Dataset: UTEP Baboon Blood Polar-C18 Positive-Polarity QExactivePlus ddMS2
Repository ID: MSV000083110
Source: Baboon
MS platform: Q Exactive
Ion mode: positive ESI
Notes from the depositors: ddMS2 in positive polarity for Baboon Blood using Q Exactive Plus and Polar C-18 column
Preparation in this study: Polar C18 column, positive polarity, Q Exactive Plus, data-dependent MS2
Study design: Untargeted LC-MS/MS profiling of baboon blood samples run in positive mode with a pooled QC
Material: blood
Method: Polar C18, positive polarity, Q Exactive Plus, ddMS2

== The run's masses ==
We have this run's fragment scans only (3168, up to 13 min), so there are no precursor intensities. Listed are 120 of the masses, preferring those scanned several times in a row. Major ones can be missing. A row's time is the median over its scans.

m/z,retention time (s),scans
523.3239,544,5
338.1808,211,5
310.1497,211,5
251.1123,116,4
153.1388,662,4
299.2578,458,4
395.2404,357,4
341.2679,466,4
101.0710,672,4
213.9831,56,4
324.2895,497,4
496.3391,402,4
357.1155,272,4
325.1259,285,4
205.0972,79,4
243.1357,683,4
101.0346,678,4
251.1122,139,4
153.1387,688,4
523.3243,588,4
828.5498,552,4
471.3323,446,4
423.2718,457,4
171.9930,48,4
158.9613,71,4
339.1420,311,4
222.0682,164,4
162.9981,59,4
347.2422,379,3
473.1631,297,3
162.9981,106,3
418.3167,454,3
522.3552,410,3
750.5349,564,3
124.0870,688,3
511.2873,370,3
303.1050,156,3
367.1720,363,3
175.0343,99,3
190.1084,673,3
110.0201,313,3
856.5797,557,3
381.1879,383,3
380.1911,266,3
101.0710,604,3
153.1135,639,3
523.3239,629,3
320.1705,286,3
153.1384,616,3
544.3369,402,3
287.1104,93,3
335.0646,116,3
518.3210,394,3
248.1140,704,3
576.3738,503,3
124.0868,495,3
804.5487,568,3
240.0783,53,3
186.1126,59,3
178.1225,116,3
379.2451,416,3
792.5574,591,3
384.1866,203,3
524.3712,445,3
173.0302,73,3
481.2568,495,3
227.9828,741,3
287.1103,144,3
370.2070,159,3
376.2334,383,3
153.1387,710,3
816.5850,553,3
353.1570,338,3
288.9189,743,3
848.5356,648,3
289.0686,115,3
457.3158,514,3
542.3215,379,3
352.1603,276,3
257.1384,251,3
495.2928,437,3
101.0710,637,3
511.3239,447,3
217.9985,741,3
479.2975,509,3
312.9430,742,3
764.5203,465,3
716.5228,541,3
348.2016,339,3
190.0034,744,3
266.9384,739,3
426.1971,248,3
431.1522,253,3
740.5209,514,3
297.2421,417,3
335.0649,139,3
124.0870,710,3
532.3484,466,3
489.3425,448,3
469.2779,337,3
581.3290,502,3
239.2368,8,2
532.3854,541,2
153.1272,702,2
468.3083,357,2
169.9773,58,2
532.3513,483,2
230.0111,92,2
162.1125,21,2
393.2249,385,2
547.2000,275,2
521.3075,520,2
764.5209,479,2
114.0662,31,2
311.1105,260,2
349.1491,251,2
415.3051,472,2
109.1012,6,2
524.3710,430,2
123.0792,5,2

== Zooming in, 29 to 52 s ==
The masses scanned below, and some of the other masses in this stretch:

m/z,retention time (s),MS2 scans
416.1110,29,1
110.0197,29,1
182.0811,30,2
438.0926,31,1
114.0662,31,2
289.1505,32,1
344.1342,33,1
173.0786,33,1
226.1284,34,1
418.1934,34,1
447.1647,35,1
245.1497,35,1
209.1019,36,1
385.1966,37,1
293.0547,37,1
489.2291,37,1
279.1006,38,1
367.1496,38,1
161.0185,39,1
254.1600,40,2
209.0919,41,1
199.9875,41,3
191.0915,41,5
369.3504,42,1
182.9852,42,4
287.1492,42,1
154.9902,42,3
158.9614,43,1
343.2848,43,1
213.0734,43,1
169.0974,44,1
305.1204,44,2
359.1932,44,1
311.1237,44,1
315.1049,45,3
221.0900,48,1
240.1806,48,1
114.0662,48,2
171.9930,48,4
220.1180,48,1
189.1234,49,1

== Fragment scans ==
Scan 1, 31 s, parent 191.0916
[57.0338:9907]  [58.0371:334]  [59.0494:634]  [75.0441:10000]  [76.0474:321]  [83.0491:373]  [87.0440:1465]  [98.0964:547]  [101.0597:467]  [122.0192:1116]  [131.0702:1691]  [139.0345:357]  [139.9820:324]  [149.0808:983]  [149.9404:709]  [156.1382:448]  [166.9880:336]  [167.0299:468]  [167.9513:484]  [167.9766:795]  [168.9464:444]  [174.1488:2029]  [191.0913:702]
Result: Likely formula C8H14O5 ([M+H]+, ion C8H15O5+).
Peak formulas, by exact mass:
  191.0913: C8H15O5+ (precursor)
  149.0808: C6H13O4+ (loss of C2H2O)
  131.0702: C6H11O3+ (loss of C2H4O2)
  101.0597: C5H9O2+ (loss of C3H6O3)
  87.0440: C4H7O2+
  75.0441: C3H7O2+
  59.0494: C3H7O+
  57.0338: C3H5O+

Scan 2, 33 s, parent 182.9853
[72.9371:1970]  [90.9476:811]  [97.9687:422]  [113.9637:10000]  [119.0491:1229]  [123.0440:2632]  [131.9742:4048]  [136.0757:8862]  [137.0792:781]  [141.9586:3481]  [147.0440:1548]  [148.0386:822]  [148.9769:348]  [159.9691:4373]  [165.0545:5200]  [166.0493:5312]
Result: Reads as iron adduct ion (FeC5H7N2O2+).

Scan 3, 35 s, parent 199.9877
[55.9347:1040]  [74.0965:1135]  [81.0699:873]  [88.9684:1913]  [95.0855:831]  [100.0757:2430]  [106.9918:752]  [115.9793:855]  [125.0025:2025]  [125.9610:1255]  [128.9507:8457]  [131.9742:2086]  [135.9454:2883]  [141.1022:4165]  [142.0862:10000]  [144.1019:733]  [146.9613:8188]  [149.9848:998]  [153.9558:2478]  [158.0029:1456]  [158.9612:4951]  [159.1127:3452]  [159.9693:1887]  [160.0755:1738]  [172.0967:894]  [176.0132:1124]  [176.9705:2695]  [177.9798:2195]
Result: Reads as inorganic or metal-containing ion.

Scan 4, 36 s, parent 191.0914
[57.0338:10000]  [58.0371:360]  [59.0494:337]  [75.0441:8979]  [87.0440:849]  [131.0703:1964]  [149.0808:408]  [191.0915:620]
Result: The ion is C8H15O5+.
Peak formulas, by exact mass:
  191.0915: C8H15O5+ (precursor)
  149.0808: C6H13O4+ (loss of C2H2O)
  131.0703: C6H11O3+ (loss of C2H4O2)
  87.0440: C4H7O2+
  75.0441: C3H7O2+
  57.0338: C3H5O+

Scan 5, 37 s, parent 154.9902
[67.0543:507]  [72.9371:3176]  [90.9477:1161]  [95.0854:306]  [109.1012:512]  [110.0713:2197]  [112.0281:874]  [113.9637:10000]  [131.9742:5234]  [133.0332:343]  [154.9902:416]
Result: Reads as inorganic or metal-containing ion.

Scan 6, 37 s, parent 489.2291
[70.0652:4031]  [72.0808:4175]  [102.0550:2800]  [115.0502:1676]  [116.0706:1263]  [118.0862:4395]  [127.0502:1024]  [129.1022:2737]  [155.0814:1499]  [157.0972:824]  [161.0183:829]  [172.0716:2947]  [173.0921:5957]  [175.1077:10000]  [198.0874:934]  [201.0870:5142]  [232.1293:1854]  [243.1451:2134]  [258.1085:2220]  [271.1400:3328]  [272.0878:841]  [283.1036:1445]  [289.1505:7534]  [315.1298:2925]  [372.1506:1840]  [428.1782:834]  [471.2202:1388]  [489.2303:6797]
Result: Likely formula C19H32N6O9 ([M+H]+, ion C19H33N6O9+). Class: Polypeptides.
Peak formulas, by exact mass:
  489.2303: C19H33N6O9+ (precursor)
  471.2202: C19H31N6O8+ (loss of H2O)
  428.1782: C17H26N5O8+ (loss of C2H7NO)
  372.1506: C14H22N5O7+
  315.1298: C12H19N4O6+
  289.1505: C11H21N4O5+
  283.1036: C11H15N4O5+
  272.0878: C10H14N3O6+
  271.1400: C11H19N4O4+
  258.1085: C10H16N3O5+
  243.1451: C10H19N4O3+
  232.1293: C9H18N3O4+
  201.0870: C8H13N2O4+
  198.0874: C8H12N3O3+
  175.1077: C7H15N2O3+
  173.0921: C7H13N2O3+
  172.0716: C6H10N3O3+
  161.0183: C4H5N2O5+
  157.0972: C7H13N2O2+
  155.0814: C7H11N2O2+
  129.1022: C6H13N2O+
  127.0502: C5H7N2O2+
  118.0862: C5H12NO2+
  116.0706: C5H10NO2+
  115.0502: C4H7N2O2+
  102.0550: C4H8NO2+
  72.0808: C4H10N+
  70.0652: C4H8N+

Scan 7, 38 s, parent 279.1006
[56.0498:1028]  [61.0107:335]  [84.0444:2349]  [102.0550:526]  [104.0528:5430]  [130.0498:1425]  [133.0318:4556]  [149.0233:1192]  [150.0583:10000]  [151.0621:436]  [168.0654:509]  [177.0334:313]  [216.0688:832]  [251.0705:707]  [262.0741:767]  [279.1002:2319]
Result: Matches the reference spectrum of gamma-Glutamylmethionine. Formula C10H18N2O5S, ion [M+H]+, structure CSCCC(N=C(O)CCC(N)C(=O)O)C(=O)O.
Peak formulas, by exact mass:
  279.1002: C10H19N2O5S+ (precursor)
  262.0741: C10H16NO5S+ (loss of NH3)
  216.0688: C9H14NO3S+ (loss of CH5NO2)
  168.0654: C8H10NO3+
  150.0583: C5H12NO2S+
  133.0318: C5H9O2S+
  130.0498: C5H8NO3+
  104.0528: C4H10NS+
  102.0550: C4H8NO2+
  84.0444: C4H6NO+
  61.0107: C2H5S+
  56.0498: C3H6N+

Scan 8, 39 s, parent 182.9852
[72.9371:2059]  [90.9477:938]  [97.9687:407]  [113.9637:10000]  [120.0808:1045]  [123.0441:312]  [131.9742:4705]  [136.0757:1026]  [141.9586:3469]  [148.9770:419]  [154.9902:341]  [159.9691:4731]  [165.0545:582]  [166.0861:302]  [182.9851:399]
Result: Reads as inorganic or metal-containing ion.

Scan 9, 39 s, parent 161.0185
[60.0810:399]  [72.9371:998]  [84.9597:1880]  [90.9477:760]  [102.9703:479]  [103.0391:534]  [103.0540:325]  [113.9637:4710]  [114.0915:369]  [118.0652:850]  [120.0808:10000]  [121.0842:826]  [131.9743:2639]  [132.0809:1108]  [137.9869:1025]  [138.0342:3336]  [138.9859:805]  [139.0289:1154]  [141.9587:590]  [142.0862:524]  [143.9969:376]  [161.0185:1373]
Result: Reads as inorganic or metal-containing ion.

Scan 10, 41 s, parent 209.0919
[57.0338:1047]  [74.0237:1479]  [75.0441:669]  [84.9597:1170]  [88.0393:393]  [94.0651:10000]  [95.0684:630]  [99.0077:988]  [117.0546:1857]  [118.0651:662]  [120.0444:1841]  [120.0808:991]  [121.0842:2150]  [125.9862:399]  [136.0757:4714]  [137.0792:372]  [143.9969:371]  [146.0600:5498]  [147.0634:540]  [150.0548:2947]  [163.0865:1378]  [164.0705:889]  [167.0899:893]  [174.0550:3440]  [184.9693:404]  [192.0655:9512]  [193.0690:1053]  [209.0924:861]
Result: C10H12N2O3, seen as [M+H]+. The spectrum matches Kynurenine, c1(N)ccccc1C(=O)CC(N)C(=O)O (MSI level 2). No standard was run, so an isomer is possible.
Peak formulas, by exact mass:
  209.0924: C10H13N2O3+ (precursor)
  192.0655: C10H10NO3+ (loss of NH3)
  174.0550: C10H8NO2+ (loss of H2O + NH3)
  164.0705: C9H10NO2+ (loss of CH3NO)
  163.0865: C9H11N2O+ (loss of CH2O2)
  150.0548: C8H8NO2+ (loss of C2H5NO)
  146.0600: C9H8NO+ (loss of CH5NO2)
  136.0757: C8H10NO+ (loss of C2H3NO2)
  120.0444: C7H6NO+ (loss of C3H7NO2)
  118.0651: C8H8N+ (loss of C2H5NO3)
  99.0077: C4H3O3+
  94.0651: C6H8N+
  88.0393: C3H6NO2+
  74.0237: C2H4NO2+

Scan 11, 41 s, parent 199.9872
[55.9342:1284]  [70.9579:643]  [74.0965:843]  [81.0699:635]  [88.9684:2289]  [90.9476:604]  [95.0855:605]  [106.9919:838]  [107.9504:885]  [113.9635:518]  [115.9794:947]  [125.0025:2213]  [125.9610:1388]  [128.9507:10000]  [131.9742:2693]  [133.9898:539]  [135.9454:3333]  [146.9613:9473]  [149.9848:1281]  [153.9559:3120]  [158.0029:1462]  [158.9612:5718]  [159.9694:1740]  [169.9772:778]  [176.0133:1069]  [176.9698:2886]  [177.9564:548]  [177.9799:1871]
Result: Reads as inorganic or metal-containing ion.

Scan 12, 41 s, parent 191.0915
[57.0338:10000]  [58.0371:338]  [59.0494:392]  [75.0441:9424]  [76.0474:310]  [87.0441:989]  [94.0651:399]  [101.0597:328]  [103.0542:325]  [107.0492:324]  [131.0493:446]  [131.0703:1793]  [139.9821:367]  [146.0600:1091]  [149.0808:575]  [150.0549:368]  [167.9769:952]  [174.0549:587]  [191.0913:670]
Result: Likely formula C8H14O5 ([M+H]+, ion C8H15O5+).
Peak formulas, by exact mass:
  191.0913: C8H15O5+ (precursor)
  149.0808: C6H13O4+ (loss of C2H2O)
  131.0703: C6H11O3+ (loss of C2H4O2)
  87.0441: C4H7O2+
  75.0441: C3H7O2+
  57.0338: C3H5O+

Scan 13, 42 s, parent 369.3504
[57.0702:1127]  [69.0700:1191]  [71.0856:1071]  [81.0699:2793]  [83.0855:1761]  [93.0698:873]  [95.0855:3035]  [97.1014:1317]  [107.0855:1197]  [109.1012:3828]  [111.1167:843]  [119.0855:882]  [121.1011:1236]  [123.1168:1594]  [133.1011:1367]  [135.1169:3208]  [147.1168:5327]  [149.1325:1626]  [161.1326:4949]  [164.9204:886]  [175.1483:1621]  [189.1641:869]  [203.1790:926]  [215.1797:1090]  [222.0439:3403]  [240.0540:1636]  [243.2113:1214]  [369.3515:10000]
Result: The ion is C27H45+. Class: Steroids and steroid derivatives.
Peak formulas, by exact mass:
  369.3515: C27H45+ (precursor)
  243.2113: C18H27+
  215.1797: C16H23+
  203.1790: C15H23+
  189.1641: C14H21+
  175.1483: C13H19+
  161.1326: C12H17+
  149.1325: C11H17+
  147.1168: C11H15+
  135.1169: C10H15+
  133.1011: C10H13+
  123.1168: C9H15+
  121.1011: C9H13+
  119.0855: C9H11+
  111.1167: C8H15+
  109.1012: C8H13+
  107.0855: C8H11+
  97.1014: C7H13+
  95.0855: C7H11+
  93.0698: C7H9+
  83.0855: C6H11+
  81.0699: C6H9+
  71.0856: C5H11+
  69.0700: C5H9+
  57.0702: C4H9+

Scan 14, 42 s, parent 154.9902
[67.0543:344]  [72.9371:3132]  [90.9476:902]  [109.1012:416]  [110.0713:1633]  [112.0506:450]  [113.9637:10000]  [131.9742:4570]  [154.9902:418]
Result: Reads as inorganic or metal-containing ion.

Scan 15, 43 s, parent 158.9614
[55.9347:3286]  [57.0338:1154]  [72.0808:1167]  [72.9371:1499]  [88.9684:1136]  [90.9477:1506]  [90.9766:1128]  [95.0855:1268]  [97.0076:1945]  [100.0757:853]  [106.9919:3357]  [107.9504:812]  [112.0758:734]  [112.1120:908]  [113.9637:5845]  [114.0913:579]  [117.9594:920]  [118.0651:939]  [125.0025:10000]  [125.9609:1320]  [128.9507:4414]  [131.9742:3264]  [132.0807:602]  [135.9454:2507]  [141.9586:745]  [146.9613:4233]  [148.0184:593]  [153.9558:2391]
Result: Reads as salt cluster ion.

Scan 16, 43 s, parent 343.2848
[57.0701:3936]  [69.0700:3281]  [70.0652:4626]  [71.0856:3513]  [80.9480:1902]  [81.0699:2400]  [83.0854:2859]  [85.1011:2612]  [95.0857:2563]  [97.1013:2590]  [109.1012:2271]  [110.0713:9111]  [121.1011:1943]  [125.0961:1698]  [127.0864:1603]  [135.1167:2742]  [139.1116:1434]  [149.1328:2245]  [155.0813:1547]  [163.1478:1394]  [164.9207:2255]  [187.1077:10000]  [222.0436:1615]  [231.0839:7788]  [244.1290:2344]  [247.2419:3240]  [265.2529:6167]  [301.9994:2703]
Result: Fragments with one fitting formula: 139.1116 C9H15O+, 135.1167 C10H15+, 127.0864 C6H11N2O+, 125.0961 C8H13O+, 121.1011 C9H13+, 110.0713 C5H8N3+, 109.1012 C8H13+, 97.1013 C7H13+, 95.0857 C7H11+, 85.1011 C6H13+, 83.0854 C6H11+, 81.0699 C6H9+, 71.0856 C5H11+, 70.0652 C4H8N+, 69.0700 C5H9+, 57.0701 C4H9+. No formula scored well. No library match.

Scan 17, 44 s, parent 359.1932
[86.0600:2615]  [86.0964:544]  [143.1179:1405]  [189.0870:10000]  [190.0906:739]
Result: Likely formula C15H26N4O6 ([M+H]+, ion C15H27N4O6+). Class: Carboxylic acids and derivatives.
Peak formulas, by exact mass:
  189.0870: C7H13N2O4+
  143.1179: C7H15N2O+
  86.0964: C5H12N+
  86.0600: C4H8NO+
Possible structures for C15H26N4O6 [M+H]+ (probability):
  CC(C)CC(NC(=O)CN)C(=O)N1CC(O)CC1C(=O)NCC(=O)O (in silico) 0.10
  CCC(C)C(NC(=O)CN)C(=O)N1CC(O)CC1C(=O)NCC(=O)O (in silico) 0.04
  not listed 0.86

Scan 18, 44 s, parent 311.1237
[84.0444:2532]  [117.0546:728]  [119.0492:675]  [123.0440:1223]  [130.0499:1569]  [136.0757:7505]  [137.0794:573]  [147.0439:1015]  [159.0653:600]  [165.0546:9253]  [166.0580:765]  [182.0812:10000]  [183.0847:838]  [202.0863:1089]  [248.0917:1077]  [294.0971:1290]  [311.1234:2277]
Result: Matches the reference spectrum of Glutamyltyrosine. Formula C14H18N2O6, ion [M+H]+, structure NC(CCC(O)=NC(Cc1ccc(O)cc1)C(=O)O)C(=O)O. Compound class: Organic acids and derivatives > Carboxylic acids and derivatives.
Peak formulas, by exact mass:
  311.1234: C14H19N2O6+ (precursor)
  294.0971: C14H16NO6+ (loss of NH3)
  248.0917: C13H14NO4+ (loss of CH5NO2)
  202.0863: C12H12NO2+
  182.0812: C9H12NO3+
  165.0546: C9H9O3+
  147.0439: C9H7O2+
  136.0757: C8H10NO+ tyrosine immonium
  130.0499: C5H8NO3+
  123.0440: C7H7O2+
  119.0492: C8H7O+
  84.0444: C4H6NO+

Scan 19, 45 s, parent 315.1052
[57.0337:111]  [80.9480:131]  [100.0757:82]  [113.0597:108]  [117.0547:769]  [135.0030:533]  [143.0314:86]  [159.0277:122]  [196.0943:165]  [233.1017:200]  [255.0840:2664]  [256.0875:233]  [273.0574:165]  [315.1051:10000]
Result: Likely formula C12H20O8 ([M+Na]+, ion C12H20NaO8+). Class: Glycerolipids.
Peak formulas, by exact mass:
  315.1051: C12H20NaO8+ (precursor)
  273.0574: C9H14NaO8+ (loss of C3H6)
  255.0840: C10H16NaO6+ (loss of C2H4O2)
  233.1017: C10H17O6+ (loss of C2H3NaO2)
  117.0547: C5H9O3+
  113.0597: C6H9O2+
  57.0337: C3H5O+
Possible structures for C12H20O8 [M+Na]+ (probability):
  [3-(2,3-diacetyloxypropoxy)-2-hydroxypropyl] acetate, CC(=O)OCC(O)COCC(COC(C)=O)OC(C)=O 0.33
  CC(=O)OCC(COCC(CO)OC(C)=O)OC(C)=O 0.16
  [2-(2,3-diacetyloxypropoxy)-3-hydroxypropyl] acetate, CC(=O)OCC(CO)OCC(COC(C)=O)OC(C)=O 0.09
  [3-acetyloxy-2-(2-acetyloxy-1-methoxyethoxy)propyl] acetate, COC(COC(C)=O)OC(COC(C)=O)COC(C)=O 0.03
  not listed 0.39

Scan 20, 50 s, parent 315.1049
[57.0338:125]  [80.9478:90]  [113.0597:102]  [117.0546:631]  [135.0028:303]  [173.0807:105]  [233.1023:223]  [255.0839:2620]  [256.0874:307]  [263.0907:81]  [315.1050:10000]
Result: Likely formula C12H20O8 ([M+Na]+, ion C12H20NaO8+). Class: Glycerolipids.
Peak formulas, by exact mass:
  315.1050: C12H20NaO8+ (precursor)
  255.0839: C10H16NaO6+ (loss of C2H4O2)
  233.1023: C10H17O6+ (loss of C2H3NaO2)
  173.0807: C8H13O4+
  117.0546: C5H9O3+
  57.0338: C3H5O+
Possible structures for C12H20O8 [M+Na]+ (probability):
  [3-(2,3-diacetyloxypropoxy)-2-hydroxypropyl] acetate, CC(=O)OCC(O)COCC(COC(C)=O)OC(C)=O 0.33
  CC(=O)OCC(COCC(CO)OC(C)=O)OC(C)=O 0.16
  [2-(2,3-diacetyloxypropoxy)-3-hydroxypropyl] acetate, CC(=O)OCC(CO)OCC(COC(C)=O)OC(C)=O 0.09
  [3-acetyloxy-2-(2-acetyloxy-1-methoxyethoxy)propyl] acetate, COC(COC(C)=O)OC(COC(C)=O)COC(C)=O 0.03
  not listed 0.39

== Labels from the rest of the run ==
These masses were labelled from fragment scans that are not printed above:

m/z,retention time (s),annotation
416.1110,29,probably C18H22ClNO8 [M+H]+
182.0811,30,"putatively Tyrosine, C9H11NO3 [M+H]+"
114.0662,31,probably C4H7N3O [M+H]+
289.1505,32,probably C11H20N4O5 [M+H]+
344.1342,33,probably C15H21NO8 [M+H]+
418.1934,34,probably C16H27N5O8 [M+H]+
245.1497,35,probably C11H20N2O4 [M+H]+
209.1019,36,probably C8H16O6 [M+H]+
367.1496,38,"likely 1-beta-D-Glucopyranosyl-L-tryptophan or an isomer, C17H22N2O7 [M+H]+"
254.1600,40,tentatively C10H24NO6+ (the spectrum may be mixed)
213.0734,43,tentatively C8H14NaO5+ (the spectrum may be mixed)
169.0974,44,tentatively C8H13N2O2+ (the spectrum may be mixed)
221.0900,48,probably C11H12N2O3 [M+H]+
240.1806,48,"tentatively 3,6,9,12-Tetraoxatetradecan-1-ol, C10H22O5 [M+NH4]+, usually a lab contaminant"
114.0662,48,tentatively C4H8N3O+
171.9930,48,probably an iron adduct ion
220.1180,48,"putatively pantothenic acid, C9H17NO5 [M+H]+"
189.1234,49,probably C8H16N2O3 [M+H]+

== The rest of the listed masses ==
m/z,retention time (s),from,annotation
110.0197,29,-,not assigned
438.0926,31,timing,probably [M+Na]+ of the molecule that gives 416.1110 (C18H22ClNO8)
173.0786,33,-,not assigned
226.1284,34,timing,probably [M+NH4]+ of the molecule that gives 209.1019 (C8H16O6)
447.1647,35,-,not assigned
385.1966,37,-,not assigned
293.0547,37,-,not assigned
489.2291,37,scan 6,probably C19H32N6O9 [M+H]+
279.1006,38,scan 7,"putatively gamma-Glutamylmethionine, C10H18N2O5S [M+H]+"
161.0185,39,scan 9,probably an inorganic or metal-containing ion
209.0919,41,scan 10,"putatively Kynurenine, C10H12N2O3 [M+H]+"
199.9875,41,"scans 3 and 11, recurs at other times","probably an inorganic or metal-containing ion (perhaps background, or a peak's tail)"
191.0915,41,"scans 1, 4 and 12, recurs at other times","probably C8H14O5 [M+H]+ (perhaps background, or a peak's tail)"
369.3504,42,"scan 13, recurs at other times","C27H45+ (perhaps background, or a peak's tail)"
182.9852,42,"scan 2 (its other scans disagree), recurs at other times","probably an iron adduct ion (perhaps background, or a peak's tail)"
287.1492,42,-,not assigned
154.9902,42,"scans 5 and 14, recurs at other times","probably an inorganic or metal-containing ion (perhaps background, or a peak's tail)"
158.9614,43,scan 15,probably a salt cluster ion
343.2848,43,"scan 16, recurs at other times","not assigned (perhaps background, or a peak's tail)"
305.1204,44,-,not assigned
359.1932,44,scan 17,probably C15H26N4O6 [M+H]+
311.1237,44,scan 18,"putatively Glutamyltyrosine, C14H18N2O6 [M+H]+"
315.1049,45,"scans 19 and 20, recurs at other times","probably C12H20O8 [M+Na]+ (perhaps background, or a peak's tail)"

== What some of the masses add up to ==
- At 29 s, 2 masses probably come from one molecule, C18H22ClNO8: 416.1110 [M+H]+ and 438.0926 [M+Na]+.
- At 36 s, 2 masses probably come from one molecule, C8H16O6: 209.1019 [M+H]+ and 226.1284 [M+NH4]+.